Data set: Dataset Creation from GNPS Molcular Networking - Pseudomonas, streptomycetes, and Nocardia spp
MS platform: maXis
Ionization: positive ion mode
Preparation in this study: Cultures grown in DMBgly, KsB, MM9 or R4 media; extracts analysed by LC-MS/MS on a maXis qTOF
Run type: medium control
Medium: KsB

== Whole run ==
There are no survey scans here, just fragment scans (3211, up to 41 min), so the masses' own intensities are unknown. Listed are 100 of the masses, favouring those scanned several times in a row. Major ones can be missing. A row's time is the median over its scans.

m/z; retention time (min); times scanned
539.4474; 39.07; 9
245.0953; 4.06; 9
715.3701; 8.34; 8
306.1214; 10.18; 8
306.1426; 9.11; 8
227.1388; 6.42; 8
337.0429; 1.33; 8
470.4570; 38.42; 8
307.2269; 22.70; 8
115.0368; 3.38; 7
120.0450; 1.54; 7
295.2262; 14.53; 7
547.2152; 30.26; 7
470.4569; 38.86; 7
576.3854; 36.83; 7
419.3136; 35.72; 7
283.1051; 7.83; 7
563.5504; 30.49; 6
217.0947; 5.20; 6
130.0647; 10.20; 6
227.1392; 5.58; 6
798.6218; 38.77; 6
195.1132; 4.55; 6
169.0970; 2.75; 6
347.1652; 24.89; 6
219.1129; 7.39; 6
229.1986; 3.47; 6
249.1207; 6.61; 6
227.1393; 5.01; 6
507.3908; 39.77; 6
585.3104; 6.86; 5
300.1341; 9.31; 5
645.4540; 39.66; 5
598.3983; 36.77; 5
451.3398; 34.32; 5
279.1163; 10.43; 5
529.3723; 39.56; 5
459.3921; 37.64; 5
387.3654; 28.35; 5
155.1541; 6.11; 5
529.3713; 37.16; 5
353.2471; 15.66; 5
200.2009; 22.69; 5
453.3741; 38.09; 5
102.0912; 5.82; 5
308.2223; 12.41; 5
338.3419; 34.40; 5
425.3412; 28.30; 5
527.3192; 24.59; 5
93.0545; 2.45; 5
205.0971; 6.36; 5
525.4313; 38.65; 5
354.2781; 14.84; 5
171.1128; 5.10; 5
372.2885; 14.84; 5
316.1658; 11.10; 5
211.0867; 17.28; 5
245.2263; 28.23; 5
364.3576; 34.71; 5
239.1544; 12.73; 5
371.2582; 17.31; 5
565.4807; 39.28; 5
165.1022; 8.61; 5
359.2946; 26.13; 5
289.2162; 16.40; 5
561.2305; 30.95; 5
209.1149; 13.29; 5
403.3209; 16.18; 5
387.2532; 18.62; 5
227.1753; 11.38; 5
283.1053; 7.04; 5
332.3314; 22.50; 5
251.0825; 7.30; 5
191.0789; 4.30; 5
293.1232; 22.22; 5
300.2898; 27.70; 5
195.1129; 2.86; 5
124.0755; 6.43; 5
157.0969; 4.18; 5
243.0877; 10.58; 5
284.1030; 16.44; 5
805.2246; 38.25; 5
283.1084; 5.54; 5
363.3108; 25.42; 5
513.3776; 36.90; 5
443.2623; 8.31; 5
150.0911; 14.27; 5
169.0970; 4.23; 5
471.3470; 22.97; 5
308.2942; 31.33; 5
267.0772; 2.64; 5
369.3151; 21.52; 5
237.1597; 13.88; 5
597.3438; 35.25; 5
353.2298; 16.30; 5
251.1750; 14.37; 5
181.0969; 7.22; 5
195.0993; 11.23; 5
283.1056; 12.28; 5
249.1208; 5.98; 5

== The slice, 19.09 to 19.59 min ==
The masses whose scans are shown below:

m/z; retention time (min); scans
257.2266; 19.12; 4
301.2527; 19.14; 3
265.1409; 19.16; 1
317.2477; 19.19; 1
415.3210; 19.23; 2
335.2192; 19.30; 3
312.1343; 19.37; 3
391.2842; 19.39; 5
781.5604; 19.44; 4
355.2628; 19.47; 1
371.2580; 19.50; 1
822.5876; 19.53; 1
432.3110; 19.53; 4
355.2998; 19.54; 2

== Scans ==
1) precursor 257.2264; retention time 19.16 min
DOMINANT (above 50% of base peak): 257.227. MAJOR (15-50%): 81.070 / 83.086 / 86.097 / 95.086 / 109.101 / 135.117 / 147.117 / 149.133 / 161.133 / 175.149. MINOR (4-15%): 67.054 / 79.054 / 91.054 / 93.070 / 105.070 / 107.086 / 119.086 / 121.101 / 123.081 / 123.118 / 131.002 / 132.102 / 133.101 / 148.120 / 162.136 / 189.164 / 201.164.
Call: Neutral losses: C4H8 to 201.164, C5H8 to 189.164. Small ions: 161.133 C12H17+, 149.133 C11H17+, 147.117 C11H15+, 135.117 C10H15+, 133.101 C10H13+, 123.118 C9H15+, 121.101 C9H13+, 119.086 C9H11+, 109.101 C8H13+, 107.086 C8H11+, 105.070 C8H9+, 95.086 C7H11+, 93.070 C7H9+, 91.054 C7H7+, 83.086 C6H11+, 81.070 C6H9+, 79.054 C6H7+, 67.054 C5H7+.

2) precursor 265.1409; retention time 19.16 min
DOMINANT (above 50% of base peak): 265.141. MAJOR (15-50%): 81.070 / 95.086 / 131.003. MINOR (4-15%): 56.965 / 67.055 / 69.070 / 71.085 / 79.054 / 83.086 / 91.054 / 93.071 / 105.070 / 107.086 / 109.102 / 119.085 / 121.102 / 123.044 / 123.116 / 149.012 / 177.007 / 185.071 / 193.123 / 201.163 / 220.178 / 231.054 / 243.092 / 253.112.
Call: Small ions: 121.102 C9H13+, 109.102 C8H13+, 107.086 C8H11+, 95.086 C7H11+, 83.086 C6H11+, 81.070 C6H9+, 79.054 C6H7+, 71.085 C5H11+, 69.070 C5H9+, 67.055 C5H7+.

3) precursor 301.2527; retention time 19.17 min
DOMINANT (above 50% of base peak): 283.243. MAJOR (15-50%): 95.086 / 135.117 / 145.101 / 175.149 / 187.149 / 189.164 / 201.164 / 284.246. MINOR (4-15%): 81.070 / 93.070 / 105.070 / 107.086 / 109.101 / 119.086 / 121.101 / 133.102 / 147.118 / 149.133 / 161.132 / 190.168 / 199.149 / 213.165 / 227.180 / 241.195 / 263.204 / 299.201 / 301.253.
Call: The ion is C21H33O+. Class: Steroids and steroid derivatives.
Assigned peaks:
- 81.070: C6H9+
- 93.070: C7H9+
- 95.086: C7H11+
- 105.070: C8H9+
- 107.086: C8H11+
- 109.101: C8H13+
- 119.086: C9H11+
- 121.101: C9H13+
- 133.102: C10H13+
- 135.117: C10H15+
- 145.101: C11H13+
- 147.118: C11H15+
- 149.133: C11H17+
- 161.132: C12H17+
- 175.149: C13H19+
- 187.149: C14H19+
- 189.164: C14H21+
- 199.149: C15H19+
- 201.164: C15H21+
- 213.165: C16H21+ (C5H12O lost)
- 227.180: C17H23+ (C4H10O lost)
- 241.195: C18H25+ (C3H8O lost)
- 283.243: C21H31+ (H2O lost)
- 301.253: C21H33O+ precursor

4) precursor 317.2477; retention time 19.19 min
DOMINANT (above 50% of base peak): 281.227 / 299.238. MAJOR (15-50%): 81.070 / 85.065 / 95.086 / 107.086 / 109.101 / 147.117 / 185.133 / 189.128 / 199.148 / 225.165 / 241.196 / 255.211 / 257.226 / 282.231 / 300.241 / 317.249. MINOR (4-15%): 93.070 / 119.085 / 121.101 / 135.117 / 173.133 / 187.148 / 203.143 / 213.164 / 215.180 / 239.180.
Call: Level 3: C21H32O2 | [M+H]+ | pregnenolone or isomer | CC(=O)C1CCC2C3CC=C4CC(O)CCC4(C)C3CCC12C.
Assigned peaks:
- 81.070: C6H9+
- 85.065: C5H9O+
- 93.070: C7H9+
- 95.086: C7H11+
- 107.086: C8H11+
- 109.101: C8H13+
- 119.085: C9H11+
- 121.101: C9H13+
- 135.117: C10H15+
- 147.117: C11H15+
- 173.133: C13H17+
- 185.133: C14H17+
- 187.148: C14H19+
- 199.148: C15H19+
- 213.164: C16H21+
- 215.180: C16H23+
- 239.180: C18H23+
- 241.196: C18H25+ (C3H8O2 lost)
- 255.211: C19H27+ (C2H6O2 lost)
- 281.227: C21H29+ (2 H2O lost)
- 299.238: C21H31O+ (H2O lost)
- 317.249: C21H33O2+ precursor

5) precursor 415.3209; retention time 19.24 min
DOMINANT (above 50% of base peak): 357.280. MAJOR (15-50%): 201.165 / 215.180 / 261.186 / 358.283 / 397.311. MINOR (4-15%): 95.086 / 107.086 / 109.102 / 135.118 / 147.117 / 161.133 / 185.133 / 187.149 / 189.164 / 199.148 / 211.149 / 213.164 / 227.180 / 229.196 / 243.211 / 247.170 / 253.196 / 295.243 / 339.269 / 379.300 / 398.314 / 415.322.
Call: The ion is C27H43O3+. Class: Steroids and steroid derivatives.
Assigned peaks:
- 95.086: C7H11+
- 107.086: C8H11+
- 109.102: C8H13+
- 135.118: C10H15+
- 147.117: C11H15+
- 161.133: C12H17+
- 185.133: C14H17+
- 187.149: C14H19+
- 189.164: C14H21+
- 199.148: C15H19+
- 201.165: C15H21+
- 211.149: C16H19+
- 213.164: C16H21+
- 215.180: C16H23+
- 227.180: C17H23+
- 229.196: C17H25+
- 243.211: C18H27+
- 247.170: C16H23O2+
- 253.196: C19H25+
- 261.186: C17H25O2+
- 295.243: C22H31+
- 339.269: C24H35O+ (C3H8O2 lost)
- 357.280: C24H37O2+ (C3H6O lost)
- 379.300: C27H39O+ (2 H2O lost)
- 397.311: C27H41O2+ (H2O lost)
- 415.322: C27H43O3+ precursor

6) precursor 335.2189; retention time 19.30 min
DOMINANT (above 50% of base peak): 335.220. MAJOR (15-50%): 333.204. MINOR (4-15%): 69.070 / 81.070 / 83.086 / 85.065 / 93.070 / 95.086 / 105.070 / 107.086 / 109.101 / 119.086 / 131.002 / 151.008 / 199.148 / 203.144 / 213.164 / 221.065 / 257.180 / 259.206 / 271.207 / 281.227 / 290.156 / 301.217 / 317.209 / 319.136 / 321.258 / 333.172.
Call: Tentative composition C18H32NaO4+.
Assigned peaks:
- 69.070: C5H9+
- 81.070: C6H9+
- 83.086: C6H11+
- 85.065: C5H9O+
- 93.070: C7H9+
- 95.086: C7H11+
- 105.070: C8H9+
- 107.086: C8H11+
- 109.101: C8H13+
- 119.086: C9H11+
- 199.148: C15H19+
- 213.164: C16H21+
- 259.206: C18H27O+
- 317.209: C18H30NaO3+ (H2O lost)
- 335.220: C18H32NaO4+ precursor

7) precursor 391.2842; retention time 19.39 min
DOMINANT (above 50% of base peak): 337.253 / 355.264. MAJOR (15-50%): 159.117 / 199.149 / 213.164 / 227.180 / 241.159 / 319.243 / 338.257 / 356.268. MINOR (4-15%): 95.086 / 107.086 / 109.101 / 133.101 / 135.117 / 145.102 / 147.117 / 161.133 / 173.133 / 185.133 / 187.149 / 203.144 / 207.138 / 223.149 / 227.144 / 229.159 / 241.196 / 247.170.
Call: The ion is C24H39O4+.
Assigned peaks:
- 95.086: C7H11+
- 107.086: C8H11+
- 109.101: C8H13+
- 133.101: C10H13+
- 135.117: C10H15+
- 145.102: C11H13+
- 147.117: C11H15+
- 159.117: C12H15+
- 161.133: C12H17+
- 173.133: C13H17+
- 185.133: C14H17+
- 187.149: C14H19+
- 199.149: C15H19+
- 203.144: C14H19O+
- 207.138: C13H19O2+
- 213.164: C16H21+
- 227.180: C17H23+
- 229.159: C16H21O+
- 241.196: C18H25+
- 247.170: C16H23O2+
- 319.243: C24H31+
- 337.253: C24H33O+ (3 H2O lost)
- 355.264: C24H35O2+ (2 H2O lost)

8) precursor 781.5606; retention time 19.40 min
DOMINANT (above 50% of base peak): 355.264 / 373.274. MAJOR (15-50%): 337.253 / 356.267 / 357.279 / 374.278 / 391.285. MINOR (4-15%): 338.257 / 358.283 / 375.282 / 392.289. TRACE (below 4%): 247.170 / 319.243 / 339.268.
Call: The ion is C48H77O8+. Class: Steroids and steroid derivatives.
Assigned peaks:
- 337.253: C24H33O+
- 355.264: C24H35O2+
- 357.279: C24H37O2+
- 373.274: C24H37O3+
- 391.285: C24H39O4+

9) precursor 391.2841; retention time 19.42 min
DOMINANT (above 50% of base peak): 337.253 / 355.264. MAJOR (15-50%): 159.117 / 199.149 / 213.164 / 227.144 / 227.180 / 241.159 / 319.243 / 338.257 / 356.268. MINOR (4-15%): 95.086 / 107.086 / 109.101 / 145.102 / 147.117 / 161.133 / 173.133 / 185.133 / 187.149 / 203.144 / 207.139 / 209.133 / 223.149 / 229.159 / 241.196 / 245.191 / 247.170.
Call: The ion is C24H39O4+. Class: Steroids and steroid derivatives.
Assigned peaks:
- 95.086: C7H11+
- 107.086: C8H11+
- 109.101: C8H13+
- 145.102: C11H13+
- 147.117: C11H15+
- 159.117: C12H15+
- 161.133: C12H17+
- 173.133: C13H17+
- 185.133: C14H17+
- 187.149: C14H19+
- 199.149: C15H19+
- 203.144: C14H19O+
- 207.139: C13H19O2+
- 209.133: C16H17+
- 213.164: C16H21+
- 227.180: C17H23+
- 229.159: C16H21O+
- 241.196: C18H25+
- 245.191: C17H25O+
- 247.170: C16H23O2+
- 319.243: C24H31+
- 337.253: C24H33O+ (3 H2O lost)
- 355.264: C24H35O2+ (2 H2O lost)

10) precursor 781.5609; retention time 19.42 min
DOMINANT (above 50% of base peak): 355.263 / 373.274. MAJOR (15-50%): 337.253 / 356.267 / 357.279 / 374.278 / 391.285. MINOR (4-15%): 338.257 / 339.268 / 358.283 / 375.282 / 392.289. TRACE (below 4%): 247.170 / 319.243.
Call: The ion is C48H77O8+. Class: Steroids and steroid derivatives.
Assigned peaks:
- 337.253: C24H33O+
- 339.268: C24H35O+
- 355.263: C24H35O2+
- 357.279: C24H37O2+
- 373.274: C24H37O3+
- 391.285: C24H39O4+

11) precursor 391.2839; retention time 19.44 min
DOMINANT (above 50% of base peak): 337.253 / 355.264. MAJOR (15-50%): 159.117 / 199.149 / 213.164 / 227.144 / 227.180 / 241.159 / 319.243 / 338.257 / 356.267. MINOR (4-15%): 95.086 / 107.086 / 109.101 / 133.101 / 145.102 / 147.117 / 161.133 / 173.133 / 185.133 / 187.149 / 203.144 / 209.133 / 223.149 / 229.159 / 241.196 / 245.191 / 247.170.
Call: The ion is C24H39O4+.
Assigned peaks:
- 95.086: C7H11+
- 107.086: C8H11+
- 109.101: C8H13+
- 133.101: C10H13+
- 145.102: C11H13+
- 147.117: C11H15+
- 159.117: C12H15+
- 161.133: C12H17+
- 173.133: C13H17+
- 185.133: C14H17+
- 187.149: C14H19+
- 199.149: C15H19+
- 203.144: C14H19O+
- 209.133: C16H17+
- 213.164: C16H21+
- 227.180: C17H23+
- 229.159: C16H21O+
- 241.196: C18H25+
- 245.191: C17H25O+
- 247.170: C16H23O2+
- 319.243: C24H31+
- 337.253: C24H33O+ (3 H2O lost)
- 355.264: C24H35O2+ (2 H2O lost)

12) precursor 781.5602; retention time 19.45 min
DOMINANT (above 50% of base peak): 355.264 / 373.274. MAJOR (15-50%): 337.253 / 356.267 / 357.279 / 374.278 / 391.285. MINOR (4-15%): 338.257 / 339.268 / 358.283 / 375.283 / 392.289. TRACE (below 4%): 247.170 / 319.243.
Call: The ion is C48H77O8+.
Assigned peaks:
- 337.253: C24H33O+
- 339.268: C24H35O+
- 355.264: C24H35O2+
- 357.279: C24H37O2+
- 373.274: C24H37O3+
- 391.285: C24H39O4+

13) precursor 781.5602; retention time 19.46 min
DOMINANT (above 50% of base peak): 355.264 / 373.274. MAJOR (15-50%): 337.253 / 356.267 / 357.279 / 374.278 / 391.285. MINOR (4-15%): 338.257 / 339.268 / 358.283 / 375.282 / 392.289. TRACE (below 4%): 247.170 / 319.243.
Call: The ion is C48H77O8+.
Assigned peaks:
- 337.253: C24H33O+
- 339.268: C24H35O+
- 355.264: C24H35O2+
- 357.279: C24H37O2+
- 373.274: C24H37O3+
- 391.285: C24H39O4+

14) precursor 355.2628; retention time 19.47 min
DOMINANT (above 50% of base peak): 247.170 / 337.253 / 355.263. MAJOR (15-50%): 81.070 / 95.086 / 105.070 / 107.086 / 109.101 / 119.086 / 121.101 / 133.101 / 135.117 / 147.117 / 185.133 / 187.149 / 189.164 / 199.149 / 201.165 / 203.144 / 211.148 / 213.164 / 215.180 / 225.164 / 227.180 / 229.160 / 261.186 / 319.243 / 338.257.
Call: The ion is C24H35O2+.
Assigned peaks:
- 81.070: C6H9+
- 95.086: C7H11+
- 105.070: C8H9+
- 107.086: C8H11+
- 109.101: C8H13+
- 119.086: C9H11+
- 121.101: C9H13+
- 133.101: C10H13+
- 135.117: C10H15+
- 147.117: C11H15+
- 185.133: C14H17+
- 187.149: C14H19+
- 189.164: C14H21+
- 199.149: C15H19+
- 201.165: C15H21+
- 203.144: C14H19O+
- 211.148: C16H19+
- 213.164: C16H21+
- 215.180: C16H23+
- 225.164: C17H21+
- 227.180: C17H23+
- 229.160: C16H21O+
- 247.170: C16H23O2+
- 261.186: C17H25O2+ (C7H10 lost)
- 319.243: C24H31+ (2 H2O lost)
- 337.253: C24H33O+ (H2O lost)
- 355.263: C24H35O2+ precursor

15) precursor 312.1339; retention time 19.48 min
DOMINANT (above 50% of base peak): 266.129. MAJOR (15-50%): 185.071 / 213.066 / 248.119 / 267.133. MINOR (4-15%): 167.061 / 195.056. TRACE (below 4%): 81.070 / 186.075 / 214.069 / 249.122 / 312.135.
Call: Tentatively CC(C)C(NC(=O)c1cc2c(cn1)[nH]c1ccccc12)C(=O)O (C17H17N3O3, [M+H]+).
Assigned peaks:
- 167.061: C11H7N2+
- 185.071: C11H9N2O+
- 195.056: C12H7N2O+
- 213.066: C12H9N2O2+ (C5H9NO lost)
- 248.119: C16H14N3+ (CH2O2 + H2O lost)
- 266.129: C16H16N3O+ (CH2O2 lost)
- 312.135: C17H18N3O3+ precursor
Ranked candidates for C17H17N3O3 [M+H]+:
- CC(C)C(NC(=O)c1cc2c(cn1)[nH]c1ccccc12)C(=O)O 0.55
- CC(C)C(NC(=O)c1nccc2c1[nH]c1ccccc12)C(=O)O (in silico) 0.05
- not listed 0.40

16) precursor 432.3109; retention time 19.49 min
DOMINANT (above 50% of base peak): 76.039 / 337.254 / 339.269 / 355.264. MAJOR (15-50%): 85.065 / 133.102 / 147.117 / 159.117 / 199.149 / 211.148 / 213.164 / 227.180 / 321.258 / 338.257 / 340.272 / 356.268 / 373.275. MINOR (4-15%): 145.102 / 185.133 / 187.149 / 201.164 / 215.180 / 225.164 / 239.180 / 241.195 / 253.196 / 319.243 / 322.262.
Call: The ion is C26H42NO4+.
Assigned peaks:
- 76.039: C2H6NO2+
- 85.065: C5H9O+
- 133.102: C10H13+
- 145.102: C11H13+
- 147.117: C11H15+
- 159.117: C12H15+
- 185.133: C14H17+
- 187.149: C14H19+
- 199.149: C15H19+
- 201.164: C15H21+
- 211.148: C16H19+
- 213.164: C16H21+
- 215.180: C16H23+
- 225.164: C17H21+
- 227.180: C17H23+
- 239.180: C18H23+
- 241.195: C18H25+
- 253.196: C19H25+
- 319.243: C24H31+
- 321.258: C24H33+
- 337.254: C24H33O+
- 339.269: C24H35O+ (C2H7NO3 lost)
- 355.264: C24H35O2+ (C2H7NO2 lost)
- 373.275: C24H37O3+ (C2H5NO lost)

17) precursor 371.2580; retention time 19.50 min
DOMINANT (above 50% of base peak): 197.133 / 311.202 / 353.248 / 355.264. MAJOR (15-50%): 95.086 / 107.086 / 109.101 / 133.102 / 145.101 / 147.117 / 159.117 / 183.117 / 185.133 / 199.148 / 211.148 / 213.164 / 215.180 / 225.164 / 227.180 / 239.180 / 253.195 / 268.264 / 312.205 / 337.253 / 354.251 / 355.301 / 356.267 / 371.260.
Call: Likely formula C24H38O5 ([M+H-2H2O]+, ion C24H35O3+).
Assigned peaks:
- 95.086: C7H11+
- 107.086: C8H11+
- 109.101: C8H13+
- 133.102: C10H13+
- 145.101: C11H13+
- 147.117: C11H15+
- 159.117: C12H15+
- 183.117: C14H15+
- 185.133: C14H17+
- 197.133: C15H17+
- 199.148: C15H19+
- 211.148: C16H19+
- 213.164: C16H21+
- 215.180: C16H23+
- 225.164: C17H21+
- 227.180: C17H23+
- 239.180: C18H23+
- 253.195: C19H25+
- 311.202: C21H27O2+ (C3H8O lost)
- 353.248: C24H33O2+ (H2O lost)
- 371.260: C24H35O3+ precursor
Ranked candidates for C24H38O5 [M+H-2H2O]+:
- CC(CCC(=O)O)C1CCC2C3C(=CC(O)C12C)C1(C)CCC(O)CC1CC3O 0.18
- not listed 0.82

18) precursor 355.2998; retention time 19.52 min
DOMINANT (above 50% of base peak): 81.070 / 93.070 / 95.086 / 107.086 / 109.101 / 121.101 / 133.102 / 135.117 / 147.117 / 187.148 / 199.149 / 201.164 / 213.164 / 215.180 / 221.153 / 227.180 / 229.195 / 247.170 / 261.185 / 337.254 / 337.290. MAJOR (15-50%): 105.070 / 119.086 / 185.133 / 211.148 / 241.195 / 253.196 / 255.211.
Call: Tentative composition C25H39O+.
Assigned peaks:
- 81.070: C6H9+
- 93.070: C7H9+
- 95.086: C7H11+
- 105.070: C8H9+
- 107.086: C8H11+
- 109.101: C8H13+
- 119.086: C9H11+
- 121.101: C9H13+
- 133.102: C10H13+
- 135.117: C10H15+
- 147.117: C11H15+
- 185.133: C14H17+
- 187.148: C14H19+
- 199.149: C15H19+
- 201.164: C15H21+
- 211.148: C16H19+
- 213.164: C16H21+
- 215.180: C16H23+
- 227.180: C17H23+
- 229.195: C17H25+
- 241.195: C18H25+
- 253.196: C19H25+
- 255.211: C19H27+
- 337.290: C25H37+ (H2O lost)

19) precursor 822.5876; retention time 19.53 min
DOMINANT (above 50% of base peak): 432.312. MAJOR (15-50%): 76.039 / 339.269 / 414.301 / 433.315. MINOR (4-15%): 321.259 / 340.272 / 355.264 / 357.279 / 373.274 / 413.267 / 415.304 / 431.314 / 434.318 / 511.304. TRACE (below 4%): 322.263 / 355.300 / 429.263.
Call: The ion is C50H80NO8+. Another ion of the same compound would help confirm this.
Assigned peaks:
- 76.039: C2H6NO2+
- 321.259: C24H33+
- 339.269: C24H35O+
- 355.264: C24H35O2+
- 357.279: C24H37O2+
- 373.274: C24H37O3+
- 414.301: C26H40NO3+
- 432.312: C26H42NO4+
- 511.304: C31H43O6+

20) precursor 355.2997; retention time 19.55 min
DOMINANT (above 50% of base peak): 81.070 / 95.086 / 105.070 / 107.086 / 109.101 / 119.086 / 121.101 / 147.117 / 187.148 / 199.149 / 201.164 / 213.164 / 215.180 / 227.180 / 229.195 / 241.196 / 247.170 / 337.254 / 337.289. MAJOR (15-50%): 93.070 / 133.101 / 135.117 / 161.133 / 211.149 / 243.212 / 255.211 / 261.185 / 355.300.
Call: Tentative composition C25H39O+.
Assigned peaks:
- 81.070: C6H9+
- 93.070: C7H9+
- 95.086: C7H11+
- 105.070: C8H9+
- 107.086: C8H11+
- 109.101: C8H13+
- 119.086: C9H11+
- 121.101: C9H13+
- 133.101: C10H13+
- 135.117: C10H15+
- 147.117: C11H15+
- 161.133: C12H17+
- 187.148: C14H19+
- 199.149: C15H19+
- 201.164: C15H21+
- 211.149: C16H19+
- 213.164: C16H21+
- 215.180: C16H23+
- 227.180: C17H23+
- 229.195: C17H25+
- 241.196: C18H25+
- 243.212: C18H27+
- 255.211: C19H27+
- 337.289: C25H37+ (H2O lost)
- 355.300: C25H39O+ precursor

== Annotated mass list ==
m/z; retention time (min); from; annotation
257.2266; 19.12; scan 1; unknown
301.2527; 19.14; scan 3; C21H33O+
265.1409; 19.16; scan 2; unknown
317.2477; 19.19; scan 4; tentatively pregnenolone or an isomer, C21H32O2 [M+H]+
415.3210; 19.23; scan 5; C27H43O3+
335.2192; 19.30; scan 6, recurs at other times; tentatively C18H32NaO4+ (perhaps background, or a peak's tail)
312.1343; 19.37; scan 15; tentatively CC(C)C(NC(=O)c1cc2c(cn1)[nH]c1ccccc12)C(=O)O, C17H17N3O3 [M+H]+
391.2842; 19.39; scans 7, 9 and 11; C24H39O4+
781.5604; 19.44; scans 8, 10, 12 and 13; C48H77O8+
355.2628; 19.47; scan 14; C24H35O2+
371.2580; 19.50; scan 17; probably C24H38O5 [M+H-2H2O]+
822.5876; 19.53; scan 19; probably C50H80NO8+
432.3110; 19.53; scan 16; C26H42NO4+
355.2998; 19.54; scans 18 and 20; tentatively C25H39O+